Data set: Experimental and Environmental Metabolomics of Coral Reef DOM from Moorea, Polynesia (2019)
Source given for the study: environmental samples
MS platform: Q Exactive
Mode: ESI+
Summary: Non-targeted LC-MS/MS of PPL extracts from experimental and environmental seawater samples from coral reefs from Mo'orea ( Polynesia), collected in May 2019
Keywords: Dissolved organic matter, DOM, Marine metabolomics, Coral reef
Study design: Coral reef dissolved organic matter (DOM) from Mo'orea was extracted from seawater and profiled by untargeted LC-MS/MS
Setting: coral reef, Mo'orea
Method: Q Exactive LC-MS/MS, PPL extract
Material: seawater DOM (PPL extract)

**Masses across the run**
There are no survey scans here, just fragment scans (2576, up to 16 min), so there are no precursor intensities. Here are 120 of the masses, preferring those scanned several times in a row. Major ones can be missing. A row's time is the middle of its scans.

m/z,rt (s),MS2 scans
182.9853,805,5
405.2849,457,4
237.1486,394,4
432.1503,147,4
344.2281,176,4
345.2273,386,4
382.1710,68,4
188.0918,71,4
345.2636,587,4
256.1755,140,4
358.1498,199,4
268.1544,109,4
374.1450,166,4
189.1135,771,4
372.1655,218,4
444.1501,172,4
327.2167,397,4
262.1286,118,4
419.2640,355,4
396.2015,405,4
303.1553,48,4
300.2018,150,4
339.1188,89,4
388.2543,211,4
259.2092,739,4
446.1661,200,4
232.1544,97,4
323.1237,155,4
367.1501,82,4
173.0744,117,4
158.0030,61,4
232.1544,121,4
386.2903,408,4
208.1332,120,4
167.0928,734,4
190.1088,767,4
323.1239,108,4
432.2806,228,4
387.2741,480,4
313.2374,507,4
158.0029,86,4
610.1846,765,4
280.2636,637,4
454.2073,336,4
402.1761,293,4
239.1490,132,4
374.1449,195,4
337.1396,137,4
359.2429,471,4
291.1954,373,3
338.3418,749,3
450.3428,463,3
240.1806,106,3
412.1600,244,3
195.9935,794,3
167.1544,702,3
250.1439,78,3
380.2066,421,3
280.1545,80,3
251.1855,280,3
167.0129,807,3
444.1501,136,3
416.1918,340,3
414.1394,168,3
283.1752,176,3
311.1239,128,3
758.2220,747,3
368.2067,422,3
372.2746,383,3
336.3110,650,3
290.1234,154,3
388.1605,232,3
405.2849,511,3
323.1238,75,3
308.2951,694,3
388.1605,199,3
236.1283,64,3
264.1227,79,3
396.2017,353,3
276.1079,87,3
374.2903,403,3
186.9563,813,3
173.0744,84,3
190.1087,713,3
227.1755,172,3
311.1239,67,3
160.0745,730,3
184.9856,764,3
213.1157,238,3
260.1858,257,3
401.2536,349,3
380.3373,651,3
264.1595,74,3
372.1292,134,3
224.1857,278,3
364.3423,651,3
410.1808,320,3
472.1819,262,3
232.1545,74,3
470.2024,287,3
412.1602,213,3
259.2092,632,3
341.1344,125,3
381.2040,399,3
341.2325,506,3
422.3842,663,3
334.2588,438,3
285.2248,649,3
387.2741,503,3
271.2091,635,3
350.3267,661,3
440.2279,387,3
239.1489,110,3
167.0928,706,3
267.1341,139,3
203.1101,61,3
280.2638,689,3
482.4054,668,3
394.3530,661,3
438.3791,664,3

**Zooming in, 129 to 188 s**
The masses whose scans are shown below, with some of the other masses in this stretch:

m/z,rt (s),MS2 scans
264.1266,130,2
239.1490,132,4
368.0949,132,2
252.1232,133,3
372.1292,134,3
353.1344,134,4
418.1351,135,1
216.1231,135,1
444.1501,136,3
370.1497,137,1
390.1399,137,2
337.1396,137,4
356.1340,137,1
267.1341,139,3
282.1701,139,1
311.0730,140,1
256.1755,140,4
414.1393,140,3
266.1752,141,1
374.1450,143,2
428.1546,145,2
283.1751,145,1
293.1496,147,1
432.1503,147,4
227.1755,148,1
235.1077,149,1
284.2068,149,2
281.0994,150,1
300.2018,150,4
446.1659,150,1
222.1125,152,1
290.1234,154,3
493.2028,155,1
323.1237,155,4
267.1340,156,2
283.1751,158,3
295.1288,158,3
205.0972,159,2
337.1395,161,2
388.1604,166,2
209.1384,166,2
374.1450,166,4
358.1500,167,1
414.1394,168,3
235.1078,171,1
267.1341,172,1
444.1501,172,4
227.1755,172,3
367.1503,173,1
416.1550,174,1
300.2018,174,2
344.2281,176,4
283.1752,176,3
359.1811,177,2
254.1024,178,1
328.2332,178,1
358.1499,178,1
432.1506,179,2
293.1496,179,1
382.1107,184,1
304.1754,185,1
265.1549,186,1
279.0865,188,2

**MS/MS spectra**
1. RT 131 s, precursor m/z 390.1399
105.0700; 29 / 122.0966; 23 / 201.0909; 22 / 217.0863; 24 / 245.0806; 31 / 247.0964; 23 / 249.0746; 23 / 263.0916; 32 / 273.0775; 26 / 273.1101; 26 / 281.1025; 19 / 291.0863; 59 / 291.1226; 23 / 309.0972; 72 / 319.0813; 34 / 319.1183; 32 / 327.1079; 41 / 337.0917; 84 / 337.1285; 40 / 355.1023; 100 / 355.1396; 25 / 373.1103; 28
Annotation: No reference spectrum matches. Formula candidates: C16H24NO10+, score 0.67. The first would be C16H20O10 as [M+NH4]+. Under C16H24NO10+: assigned product ions: 355.1023 C16H19O9+, 337.0917 C16H17O8+, 327.1079 C15H19O8+, 319.0813 C16H15O7+, 309.0972 C15H17O7+, 291.0863 C15H15O6+, 281.1025 C14H17O6+, 263.0916 C14H15O5+, 247.0964 C14H15O4+, 245.0806 C14H13O4+, 217.0863 C13H13O3+, 201.0909 C13H13O2+, 105.0700 C8H9+. Losses from the precursor: H2O + NH3 to 355.1023.

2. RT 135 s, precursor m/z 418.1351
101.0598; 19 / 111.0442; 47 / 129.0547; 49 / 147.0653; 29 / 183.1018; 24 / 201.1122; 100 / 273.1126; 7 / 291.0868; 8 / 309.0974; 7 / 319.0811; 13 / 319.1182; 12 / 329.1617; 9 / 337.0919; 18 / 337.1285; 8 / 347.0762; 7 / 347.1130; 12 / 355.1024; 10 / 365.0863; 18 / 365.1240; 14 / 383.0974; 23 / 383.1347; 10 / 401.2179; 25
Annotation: Tentative composition C17H24NO11+.
Annotated peaks:
383.0974 = C17H19O10+ (loss of H2O + NH3)
365.0863 = C17H17O9+ (loss of 2 H2O + NH3)
355.1024 = C16H19O9+ (loss of CH5NO2)
347.0762 = C17H15O8+
337.0919 = C16H17O8+
319.0811 = C16H15O7+
309.0974 = C15H17O7+
291.0868 = C15H15O6+
273.1126 = C16H17O4+
201.1122 = C10H17O4+
183.1018 = C10H15O3+
147.0653 = C6H11O4+
129.0547 = C6H9O3+
111.0442 = C6H7O2+
101.0598 = C5H9O2+

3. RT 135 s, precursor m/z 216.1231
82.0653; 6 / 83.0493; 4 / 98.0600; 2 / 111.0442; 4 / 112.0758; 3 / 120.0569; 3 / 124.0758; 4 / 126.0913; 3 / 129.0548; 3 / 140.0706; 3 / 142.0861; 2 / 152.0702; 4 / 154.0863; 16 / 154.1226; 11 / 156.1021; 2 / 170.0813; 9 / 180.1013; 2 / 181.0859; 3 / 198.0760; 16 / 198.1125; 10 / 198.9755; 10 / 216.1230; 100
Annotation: Ion C10H18NO4+, likely [M+H]+ of C10H17NO4; structure open.
Annotated peaks:
216.1230 = precursor
198.1125 = C10H16NO3+ (loss of H2O)
181.0859 = C10H13O3+ (loss of H2O + NH3)
180.1013 = C10H14NO2+ (loss of 2 H2O)
170.0813 = C8H12NO3+ (loss of C2H6O)
156.1021 = C8H14NO2+ (loss of C2H4O2)
154.1226 = C9H16NO+ (loss of CH2O3)
154.0863 = C8H12NO2+ (loss of C2H6O2)
152.0702 = C8H10NO2+
142.0861 = C7H12NO2+ (loss of C3H6O2)
140.0706 = C7H10NO2+ (loss of C3H8O2)
129.0548 = C6H9O3+ (loss of C4H9NO)
126.0913 = C7H12NO+ (loss of C3H6O3)
124.0758 = C7H10NO+ (loss of C3H8O3)
120.0569 = C8H8O+•
112.0758 = C6H10NO+
111.0442 = C6H7O2+
98.0600 = C5H8NO+
83.0493 = C5H7O+
82.0653 = C5H8N+

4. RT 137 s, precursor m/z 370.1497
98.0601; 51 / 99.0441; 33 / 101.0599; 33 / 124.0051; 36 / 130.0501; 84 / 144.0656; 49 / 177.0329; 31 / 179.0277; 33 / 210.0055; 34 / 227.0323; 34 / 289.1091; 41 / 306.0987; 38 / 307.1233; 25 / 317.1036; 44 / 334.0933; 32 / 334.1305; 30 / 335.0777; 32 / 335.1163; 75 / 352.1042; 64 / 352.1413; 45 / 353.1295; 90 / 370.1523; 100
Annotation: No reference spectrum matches. No formula scored well. Fragments with one fitting formula: 144.0656 C6H10NO3+, 130.0501 C5H8NO3+, 101.0599 C5H9O2+, 99.0441 C5H7O2+, 98.0601 C5H8NO+.

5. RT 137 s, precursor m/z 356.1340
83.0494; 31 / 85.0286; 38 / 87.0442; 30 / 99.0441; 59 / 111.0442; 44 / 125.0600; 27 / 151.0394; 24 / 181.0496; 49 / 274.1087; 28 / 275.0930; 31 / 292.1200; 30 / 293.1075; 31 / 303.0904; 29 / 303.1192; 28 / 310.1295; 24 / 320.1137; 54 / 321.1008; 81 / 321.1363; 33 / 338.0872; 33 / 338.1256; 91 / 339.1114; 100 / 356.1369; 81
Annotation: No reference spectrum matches. No formula scored well. Losses from the precursor: 2 H2O to 320.1137, CH2O2 to 310.1295. Fragments with one fitting formula: 125.0600 C7H9O2+, 111.0442 C6H7O2+, 99.0441 C5H7O2+, 87.0442 C4H7O2+, 85.0286 C4H5O2+, 83.0494 C5H7O+.

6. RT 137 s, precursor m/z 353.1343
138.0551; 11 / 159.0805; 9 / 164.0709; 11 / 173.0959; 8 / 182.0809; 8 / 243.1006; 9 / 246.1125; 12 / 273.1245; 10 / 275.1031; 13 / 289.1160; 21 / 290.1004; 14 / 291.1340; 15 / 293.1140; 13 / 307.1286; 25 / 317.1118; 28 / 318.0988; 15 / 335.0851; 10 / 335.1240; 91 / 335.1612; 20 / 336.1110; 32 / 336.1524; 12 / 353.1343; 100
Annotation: Tentative composition C16H21N2O7+.
Annotated peaks:
353.1343 = precursor
335.1240 = C16H19N2O6+ (loss of H2O)
307.1286 = C15H19N2O5+ (loss of CH2O2)
293.1140 = C14H17N2O5+ (loss of C2H4O2)
291.1340 = C15H19N2O4+ (loss of CH2O3)
289.1160 = C12H19NO7+•
275.1031 = C14H15N2O4+ (loss of C2H6O3)
273.1245 = C15H17N2O3+ (loss of CH4O4)
246.1125 = C14H16NO3+
182.0809 = C9H12NO3+
173.0959 = C12H13O+
164.0709 = C9H10NO2+
159.0805 = C11H11O+
138.0551 = C7H8NO2+

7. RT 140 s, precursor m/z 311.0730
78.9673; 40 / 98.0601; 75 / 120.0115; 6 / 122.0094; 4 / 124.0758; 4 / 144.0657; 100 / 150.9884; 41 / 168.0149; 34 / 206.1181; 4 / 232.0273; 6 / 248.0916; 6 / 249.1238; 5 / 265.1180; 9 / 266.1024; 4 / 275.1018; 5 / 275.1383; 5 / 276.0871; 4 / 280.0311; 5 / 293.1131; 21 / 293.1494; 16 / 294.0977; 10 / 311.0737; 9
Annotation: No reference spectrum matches. Formula candidates: C10H19N2O5S2+, score 0.84. The first would be C10H18N2O5S2 as [M+H]+. Under C10H19N2O5S2+: fragment formulas: 280.0311 C9H14NO5S2+, 232.0273 C8H10NO5S+, 168.0149 C4H10NO2S2+, 150.9884 C4H7O2S2+, 144.0657 C6H10NO3+, 124.0758 C7H10NO+, 120.0115 C3H6NO2S+, 98.0601 C5H8NO+, 78.9673 CH3S2+.

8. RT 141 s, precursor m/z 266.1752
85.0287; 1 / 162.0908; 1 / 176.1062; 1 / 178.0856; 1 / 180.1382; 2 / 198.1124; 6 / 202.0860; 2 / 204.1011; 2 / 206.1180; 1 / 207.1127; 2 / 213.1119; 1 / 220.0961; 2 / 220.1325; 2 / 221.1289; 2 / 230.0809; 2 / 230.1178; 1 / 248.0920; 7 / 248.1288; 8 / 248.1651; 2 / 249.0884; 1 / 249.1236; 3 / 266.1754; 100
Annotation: Tentative composition C15H24NO3+.

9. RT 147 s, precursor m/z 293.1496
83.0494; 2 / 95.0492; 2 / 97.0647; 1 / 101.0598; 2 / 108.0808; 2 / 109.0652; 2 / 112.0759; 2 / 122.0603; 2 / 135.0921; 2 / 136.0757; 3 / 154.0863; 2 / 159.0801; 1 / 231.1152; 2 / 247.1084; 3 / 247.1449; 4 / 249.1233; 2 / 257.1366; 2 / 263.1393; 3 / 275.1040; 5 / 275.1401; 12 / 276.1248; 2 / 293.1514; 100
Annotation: Ion C15H21N2O4+, likely [M+H]+ of C15H20N2O4; structure open. A better scan would help confirm this.
Annotated peaks:
293.1514 = precursor
275.1401 = C15H19N2O3+ (loss of H2O)
263.1393 = C14H19N2O3+ (loss of CH2O)
249.1233 = C13H17N2O3+ (loss of C2H4O)
247.1449 = C14H19N2O2+ (loss of CH2O2)
247.1084 = C13H15N2O3+ (loss of C2H6O)
159.0801 = C11H11O+
154.0863 = C8H12NO2+
136.0757 = C8H10NO+
135.0921 = C8H11N2+
122.0603 = C7H8NO+
112.0759 = C6H10NO+
109.0652 = C7H9O+
108.0808 = C7H10N+
101.0598 = C5H9O2+
97.0647 = C6H9O+
95.0492 = C6H7O+
83.0494 = C5H7O+

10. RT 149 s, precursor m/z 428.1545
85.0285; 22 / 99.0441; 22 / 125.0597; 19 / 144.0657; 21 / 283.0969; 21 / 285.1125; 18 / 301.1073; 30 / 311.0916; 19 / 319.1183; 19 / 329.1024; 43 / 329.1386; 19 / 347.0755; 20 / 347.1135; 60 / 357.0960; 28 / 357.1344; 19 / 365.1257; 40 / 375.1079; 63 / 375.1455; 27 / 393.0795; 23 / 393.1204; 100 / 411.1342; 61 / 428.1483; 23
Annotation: Composition C19H26NO10+; not identified further.
Annotated peaks:
375.1079 = C19H19O8+ (loss of 2 H2O + NH3)
347.1135 = C18H19O7+
347.0755 = C17H15O8+
329.1024 = C18H17O6+
319.1183 = C17H19O6+
311.0916 = C18H15O5+
301.1073 = C17H17O5+
285.1125 = C17H17O4+
283.0969 = C17H15O4+
125.0597 = C7H9O2+
99.0441 = C5H7O2+
85.0285 = C4H5O2+

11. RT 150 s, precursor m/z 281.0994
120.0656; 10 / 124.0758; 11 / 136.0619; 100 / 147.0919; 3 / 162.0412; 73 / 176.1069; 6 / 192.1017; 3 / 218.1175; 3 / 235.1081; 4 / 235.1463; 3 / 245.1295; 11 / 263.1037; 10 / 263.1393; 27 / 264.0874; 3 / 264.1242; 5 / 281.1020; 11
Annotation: [M+H]+ of C10H12N6O4; best candidate, uncertain: 3-hydroxy-2-(7H-purin-6-ylcarbamoylamino)butanoic acid, CC(O)C(NC(=O)Nc1ncnc2nc[nH]c12)C(=O)O.
Annotated peaks:
281.1020 = precursor
162.0412 = C6H4N5O+
136.0619 = C5H6N5+
124.0758 = C7H10NO+
120.0656 = C4H10NO3+
Ranked candidates for C10H12N6O4 [M+H]+:
3-hydroxy-2-(7H-purin-6-ylcarbamoylamino)butanoic acid, CC(O)C(NC(=O)Nc1ncnc2nc[nH]c12)C(=O)O 0.61
something else 0.39

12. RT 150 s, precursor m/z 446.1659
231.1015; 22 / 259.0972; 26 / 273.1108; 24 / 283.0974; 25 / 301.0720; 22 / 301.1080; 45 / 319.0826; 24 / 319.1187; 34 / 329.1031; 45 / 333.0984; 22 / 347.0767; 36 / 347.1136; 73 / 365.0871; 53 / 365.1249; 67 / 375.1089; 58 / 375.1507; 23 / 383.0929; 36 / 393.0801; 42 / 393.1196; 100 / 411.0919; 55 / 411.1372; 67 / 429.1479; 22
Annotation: Ion C19H28NO11+, likely [M+NH4]+ of C19H24O11; structure open.

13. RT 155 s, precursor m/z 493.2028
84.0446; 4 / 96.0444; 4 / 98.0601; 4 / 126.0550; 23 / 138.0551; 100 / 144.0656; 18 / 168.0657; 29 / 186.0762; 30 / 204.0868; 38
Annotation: Composition C20H33N2O12+; not identified further. Class: Organooxygen compounds.
Annotated peaks:
204.0868 = C8H14NO5+
186.0762 = C8H12NO4+
168.0657 = C8H10NO3+
144.0656 = C6H10NO3+
138.0551 = C7H8NO2+
126.0550 = C6H8NO2+
98.0601 = C5H8NO+
84.0446 = C4H6NO+

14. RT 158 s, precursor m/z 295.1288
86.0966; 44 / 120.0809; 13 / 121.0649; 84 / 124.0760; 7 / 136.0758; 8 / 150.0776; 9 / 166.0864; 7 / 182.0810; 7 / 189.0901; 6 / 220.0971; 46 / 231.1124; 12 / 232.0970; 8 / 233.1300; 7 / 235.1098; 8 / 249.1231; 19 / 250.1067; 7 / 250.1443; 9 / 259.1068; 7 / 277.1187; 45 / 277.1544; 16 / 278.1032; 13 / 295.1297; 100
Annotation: Ion C14H19N2O5+, likely [M+H]+ of C14H18N2O5; structure open.
Annotated peaks:
295.1297 = precursor
278.1032 = C14H16NO5+ (loss of NH3)
277.1187 = C14H17N2O4+ (loss of H2O)
250.1067 = C13H16NO4+ (loss of CH3NO)
249.1231 = C13H17N2O3+ (loss of CH2O2)
232.0970 = C13H14NO3+ (loss of CH5NO2)
231.1124 = C13H15N2O2+ (loss of CH2O2 + H2O)
220.0971 = C12H14NO3+ (loss of C2H5NO2)
182.0810 = C9H12NO3+
166.0864 = C9H12NO2+
136.0758 = C8H10NO+
124.0760 = C7H10NO+
121.0649 = C8H9O+
120.0809 = C8H10N+
86.0966 = C5H12N+

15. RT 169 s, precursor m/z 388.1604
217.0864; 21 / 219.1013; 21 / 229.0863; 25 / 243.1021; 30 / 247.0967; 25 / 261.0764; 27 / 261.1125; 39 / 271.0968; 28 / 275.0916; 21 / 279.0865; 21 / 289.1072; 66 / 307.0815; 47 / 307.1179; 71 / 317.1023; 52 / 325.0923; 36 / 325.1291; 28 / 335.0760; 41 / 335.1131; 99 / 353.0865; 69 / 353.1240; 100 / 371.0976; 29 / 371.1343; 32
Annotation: Ion C17H26NO9+, likely [M+NH4]+ of C17H22O9; structure open.
Annotated peaks:
371.1343 = C17H23O9+ (loss of NH3)
353.1240 = C17H21O8+ (loss of H2O + NH3)
335.1131 = C17H19O7+ (loss of 2 H2O + NH3)
325.1291 = C16H21O7+ (loss of CH5NO2)
325.0923 = C15H17O8+
317.1023 = C17H17O6+
307.1179 = C16H19O6+
307.0815 = C15H15O7+
289.1072 = C16H17O5+
279.0865 = C14H15O6+
275.0916 = C15H15O5+
271.0968 = C16H15O4+
261.1125 = C15H17O4+
261.0764 = C14H13O5+
247.0967 = C14H15O4+
243.1021 = C15H15O3+
229.0863 = C14H13O3+
219.1013 = C13H15O3+

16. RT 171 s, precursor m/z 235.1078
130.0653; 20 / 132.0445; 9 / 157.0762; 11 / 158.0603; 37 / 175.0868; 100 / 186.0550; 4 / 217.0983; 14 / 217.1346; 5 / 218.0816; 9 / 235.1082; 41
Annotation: Ion C12H15N2O3+, likely [M+H]+ of C12H14N2O3; structure open.
Annotated peaks:
235.1082 = precursor
218.0816 = C12H12NO3+ (loss of NH3)
217.0983 = C12H13N2O2+ (loss of H2O)
175.0868 = C10H11N2O+ (loss of C2H4O2)
158.0603 = C10H8NO+ (loss of C2H7NO2)
157.0762 = C10H9N2+ (loss of C2H6O3)
132.0445 = C8H6NO+
130.0653 = C9H8N+
Ranked candidates for C12H14N2O3 [M+H]+:
COC(=O)C(N)CC1C(=O)Nc2ccccc21 (in silico) 0.15
COC(=O)CC1c2ccccc2NC(=O)C1N 0.05
COC(=O)C1CC2c3ccccc3NOC2N1 0.05
COC(=O)C1CC2(O)c3ccccc3NC2N1 0.05
something else 0.70

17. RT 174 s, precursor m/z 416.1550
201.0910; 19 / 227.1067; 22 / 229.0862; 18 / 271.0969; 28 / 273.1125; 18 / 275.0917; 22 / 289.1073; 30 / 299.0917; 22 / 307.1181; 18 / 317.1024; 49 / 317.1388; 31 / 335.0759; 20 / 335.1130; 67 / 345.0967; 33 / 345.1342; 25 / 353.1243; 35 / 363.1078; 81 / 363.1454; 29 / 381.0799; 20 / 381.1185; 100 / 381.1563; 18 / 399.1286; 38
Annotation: Ion C18H26NO10+, likely [M+NH4]+ of C18H22O10; structure open.
Annotated peaks:
399.1286 = C18H23O10+ (loss of NH3)
381.1185 = C18H21O9+ (loss of H2O + NH3)
363.1078 = C18H19O8+ (loss of 2 H2O + NH3)
353.1243 = C17H21O8+ (loss of CH5NO2)
345.0967 = C18H17O7+
335.1130 = C17H19O7+
335.0759 = C16H15O8+
317.1024 = C17H17O6+
307.1181 = C16H19O6+
299.0917 = C17H15O5+
289.1073 = C16H17O5+
275.0917 = C15H15O5+
273.1125 = C16H17O4+
271.0969 = C16H15O4+
227.1067 = C15H15O2+
201.0910 = C13H13O2+

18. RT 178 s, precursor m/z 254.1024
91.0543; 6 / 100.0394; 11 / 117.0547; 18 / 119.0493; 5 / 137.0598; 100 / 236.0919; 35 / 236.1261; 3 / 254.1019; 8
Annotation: Ion C12H16NO5+, likely [M+H]+ of C12H15NO5; structure open. Class: Phenols.
Annotated peaks:
254.1019 = precursor
236.0919 = C12H14NO4+ (loss of H2O)
137.0598 = C8H9O2+
119.0493 = C8H7O+
117.0547 = C5H9O3+
100.0394 = C4H6NO2+
91.0543 = C7H7+
Ranked candidates for C12H15NO5 [M+H]+:
4-[2-(3,4-dihydroxyphenyl)ethylamino]-4-oxobutanoic acid, O=C(O)CCC(=O)NCCc1ccc(O)c(O)c1 (in silico) 0.23
something else 0.77

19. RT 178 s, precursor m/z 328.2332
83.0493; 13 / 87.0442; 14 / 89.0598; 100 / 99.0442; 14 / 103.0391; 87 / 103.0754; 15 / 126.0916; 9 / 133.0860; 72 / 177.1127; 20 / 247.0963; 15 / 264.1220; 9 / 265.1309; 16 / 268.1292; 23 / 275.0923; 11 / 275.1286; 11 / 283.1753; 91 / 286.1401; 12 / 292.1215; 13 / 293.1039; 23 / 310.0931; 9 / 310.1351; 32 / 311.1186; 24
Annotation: Ion C14H34NO7+, likely [M+NH4]+ of C14H30O7; structure open. Class: Organooxygen compounds.
Annotated peaks:
283.1753 = C12H27O7+ (loss of C2H7N)
177.1127 = C8H17O4+
133.0860 = C6H13O3+
103.0754 = C5H11O2+
103.0391 = C4H7O3+
99.0442 = C5H7O2+
89.0598 = C4H9O2+
87.0442 = C4H7O2+
83.0493 = C5H7O+

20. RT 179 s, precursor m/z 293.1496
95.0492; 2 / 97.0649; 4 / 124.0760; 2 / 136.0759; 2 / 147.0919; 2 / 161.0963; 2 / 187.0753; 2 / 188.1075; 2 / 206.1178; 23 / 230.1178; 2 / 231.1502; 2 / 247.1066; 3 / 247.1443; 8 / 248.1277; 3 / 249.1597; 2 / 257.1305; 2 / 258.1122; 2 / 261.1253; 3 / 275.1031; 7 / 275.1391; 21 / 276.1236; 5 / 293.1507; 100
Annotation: Composition C15H21N2O4+; not identified further.
Annotated peaks:
293.1507 = precursor
276.1236 = C15H18NO4+ (loss of NH3)
275.1391 = C15H19N2O3+ (loss of H2O)
258.1122 = C15H16NO3+ (loss of H2O + NH3)
249.1597 = C14H21N2O2+ (loss of CO2)
248.1277 = C14H18NO3+ (loss of CH3NO)
247.1443 = C14H19N2O2+ (loss of CH2O2)
231.1502 = C14H19N2O+ (loss of CH2O3)
230.1178 = C14H16NO2+ (loss of CH5NO2)
206.1178 = C12H16NO2+ (loss of C3H5NO2)
188.1075 = C12H14NO+
187.0753 = C12H11O2+
161.0963 = C11H13O+
147.0919 = C9H11N2+
136.0759 = C8H10NO+
124.0760 = C7H10NO+
97.0649 = C6H9O+
95.0492 = C6H7O+

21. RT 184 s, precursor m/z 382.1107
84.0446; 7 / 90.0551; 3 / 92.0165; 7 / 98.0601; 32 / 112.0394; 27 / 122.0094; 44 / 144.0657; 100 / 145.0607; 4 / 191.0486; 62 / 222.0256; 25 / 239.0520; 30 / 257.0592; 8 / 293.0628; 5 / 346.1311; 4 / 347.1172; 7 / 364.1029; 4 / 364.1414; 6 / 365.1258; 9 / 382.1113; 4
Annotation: Ion C13H24N3O6S2+, likely [M+H]+ of C13H23N3O6S2; structure open. Class: Carboxylic acids and derivatives.
Annotated peaks:
382.1113 = precursor
293.0628 = C10H17N2O4S2+ (loss of C3H7NO2)
257.0592 = C10H13N2O4S+
239.0520 = C7H15N2O3S2+
222.0256 = C7H12NO3S2+
191.0486 = C6H11N2O3S+
145.0607 = C5H9N2O3+
144.0657 = C6H10NO3+
112.0394 = C5H6NO2+
98.0601 = C5H8NO+
92.0165 = C2H6NOS+
84.0446 = C4H6NO+

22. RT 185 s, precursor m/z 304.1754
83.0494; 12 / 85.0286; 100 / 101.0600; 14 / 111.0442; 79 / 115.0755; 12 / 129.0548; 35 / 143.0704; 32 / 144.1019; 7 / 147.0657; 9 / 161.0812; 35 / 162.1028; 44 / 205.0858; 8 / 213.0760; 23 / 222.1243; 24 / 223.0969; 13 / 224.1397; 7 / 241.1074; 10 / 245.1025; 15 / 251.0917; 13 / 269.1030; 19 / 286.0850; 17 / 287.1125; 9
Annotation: Fragments are those of a acylcarnitine. Mass fits CAR 7:1;O2, C14H25NO6, as [M+H]+.
Annotated peaks:
245.1025 = C11H17O6+ (loss of C3H9N)
241.1074 = C12H17O5+
223.0969 = C12H15O4+
222.1243 = C13H18O3+•
205.0858 = C12H13O3+
161.0812 = C7H13O4+
147.0657 = C6H11O4+
144.1019 = C7H14NO2+
143.0704 = C7H11O3+
129.0548 = C6H9O3+
115.0755 = C6H11O2+
111.0442 = C6H7O2+
101.0600 = C5H9O2+
85.0286 = C4H5O2+
83.0494 = C5H7O+

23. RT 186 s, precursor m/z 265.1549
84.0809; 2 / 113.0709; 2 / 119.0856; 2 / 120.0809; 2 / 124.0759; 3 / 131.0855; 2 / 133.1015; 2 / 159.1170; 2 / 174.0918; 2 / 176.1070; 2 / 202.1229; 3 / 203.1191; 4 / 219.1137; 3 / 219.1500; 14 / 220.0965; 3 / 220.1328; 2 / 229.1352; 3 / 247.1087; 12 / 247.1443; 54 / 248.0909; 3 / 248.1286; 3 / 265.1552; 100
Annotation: Composition C14H21N2O3+; not identified further.
Annotated peaks:
265.1552 = precursor
248.1286 = C14H18NO3+ (loss of NH3)
247.1443 = C14H19N2O2+ (loss of H2O)
220.0965 = C12H14NO3+ (loss of C2H7N)
219.1500 = C13H19N2O+ (loss of CH2O2)
219.1137 = C12H15N2O2+ (loss of C2H6O)
202.1229 = C13H16NO+ (loss of CH5NO2)
124.0759 = C7H10NO+
119.0856 = C9H11+
113.0709 = C5H9N2O+

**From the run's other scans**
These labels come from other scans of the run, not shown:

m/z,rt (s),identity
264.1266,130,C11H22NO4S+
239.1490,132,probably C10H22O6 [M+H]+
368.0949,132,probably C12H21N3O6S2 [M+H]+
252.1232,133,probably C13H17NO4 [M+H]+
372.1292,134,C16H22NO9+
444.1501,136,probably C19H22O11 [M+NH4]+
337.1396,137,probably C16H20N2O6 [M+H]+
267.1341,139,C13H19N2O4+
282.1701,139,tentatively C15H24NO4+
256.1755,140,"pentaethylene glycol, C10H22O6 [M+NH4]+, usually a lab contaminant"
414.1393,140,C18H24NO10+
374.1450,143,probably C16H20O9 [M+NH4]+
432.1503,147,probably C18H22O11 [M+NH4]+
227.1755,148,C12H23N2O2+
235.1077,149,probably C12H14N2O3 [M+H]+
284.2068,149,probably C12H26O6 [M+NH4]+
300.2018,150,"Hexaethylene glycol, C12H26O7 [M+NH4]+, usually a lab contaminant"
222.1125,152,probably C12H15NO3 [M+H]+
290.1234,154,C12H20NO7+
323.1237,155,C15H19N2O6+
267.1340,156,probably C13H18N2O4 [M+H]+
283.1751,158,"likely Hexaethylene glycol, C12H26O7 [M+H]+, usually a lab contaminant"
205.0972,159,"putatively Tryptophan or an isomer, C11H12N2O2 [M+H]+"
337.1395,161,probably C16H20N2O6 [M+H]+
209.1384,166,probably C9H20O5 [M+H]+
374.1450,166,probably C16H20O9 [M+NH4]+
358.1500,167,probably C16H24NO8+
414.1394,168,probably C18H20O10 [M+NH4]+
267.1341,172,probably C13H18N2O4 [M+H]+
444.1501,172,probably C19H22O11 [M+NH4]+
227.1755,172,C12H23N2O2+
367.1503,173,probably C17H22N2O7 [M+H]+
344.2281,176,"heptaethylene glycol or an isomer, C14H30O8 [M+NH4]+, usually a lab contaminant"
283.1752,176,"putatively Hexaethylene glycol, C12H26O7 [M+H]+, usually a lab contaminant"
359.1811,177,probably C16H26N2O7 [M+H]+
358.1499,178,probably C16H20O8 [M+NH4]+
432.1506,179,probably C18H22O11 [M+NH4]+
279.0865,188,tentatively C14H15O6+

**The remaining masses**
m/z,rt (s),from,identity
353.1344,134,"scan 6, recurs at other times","tentatively C16H21N2O7+ (perhaps background, or a peak's tail)"
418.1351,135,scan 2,tentatively C17H24NO11+
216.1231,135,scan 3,probably C10H17NO4 [M+H]+
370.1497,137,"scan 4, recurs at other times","unknown (perhaps background, or a peak's tail)"
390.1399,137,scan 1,unknown
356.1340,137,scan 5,unknown
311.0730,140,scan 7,unknown
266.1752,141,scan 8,tentatively C15H24NO3+
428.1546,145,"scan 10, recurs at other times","C19H26NO10+ (perhaps background, or a peak's tail)"
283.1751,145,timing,"probably [M+H]+ of the molecule that gives 300.2018 (Hexaethylene glycol), usually a lab contaminant"
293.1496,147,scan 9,probably C15H20N2O4 [M+H]+
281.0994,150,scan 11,"tentatively 3-hydroxy-2-(7H-purin-6-ylcarbamoylamino)butanoic acid, C10H12N6O4 [M+H]+"
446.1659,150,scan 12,probably C19H24O11 [M+NH4]+
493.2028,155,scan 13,C20H33N2O12+
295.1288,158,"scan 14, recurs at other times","probably C14H18N2O5 [M+H]+ (perhaps background, or a peak's tail)"
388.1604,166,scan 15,probably C17H22O9 [M+NH4]+
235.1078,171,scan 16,probably C12H14N2O3 [M+H]+
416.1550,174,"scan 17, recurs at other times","probably C18H22O10 [M+NH4]+ (perhaps background, or a peak's tail)"
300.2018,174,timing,"probably [M+NH4]+ of the molecule that gives 283.1752 (putatively Hexaethylene glycol), usually a lab contaminant"
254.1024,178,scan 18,probably C12H15NO5 [M+H]+
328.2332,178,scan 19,probably C14H30O7 [M+NH4]+
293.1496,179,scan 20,C15H21N2O4+
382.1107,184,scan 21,probably C13H23N3O6S2 [M+H]+
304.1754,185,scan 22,"CAR 7:1;O2, C14H25NO6 [M+H]+"
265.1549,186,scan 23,C14H21N2O3+

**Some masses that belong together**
- At 150 s, 2 masses probably come from one molecule, Hexaethylene glycol (C12H26O7), usually a lab contaminant: 300.2018 [M+NH4]+ and 283.1751 [M+H]+.
- At 176 s, 2 masses probably come from one molecule, putatively Hexaethylene glycol (C12H26O7), usually a lab contaminant: 283.1752 [M+H]+ and 300.2018 [M+NH4]+.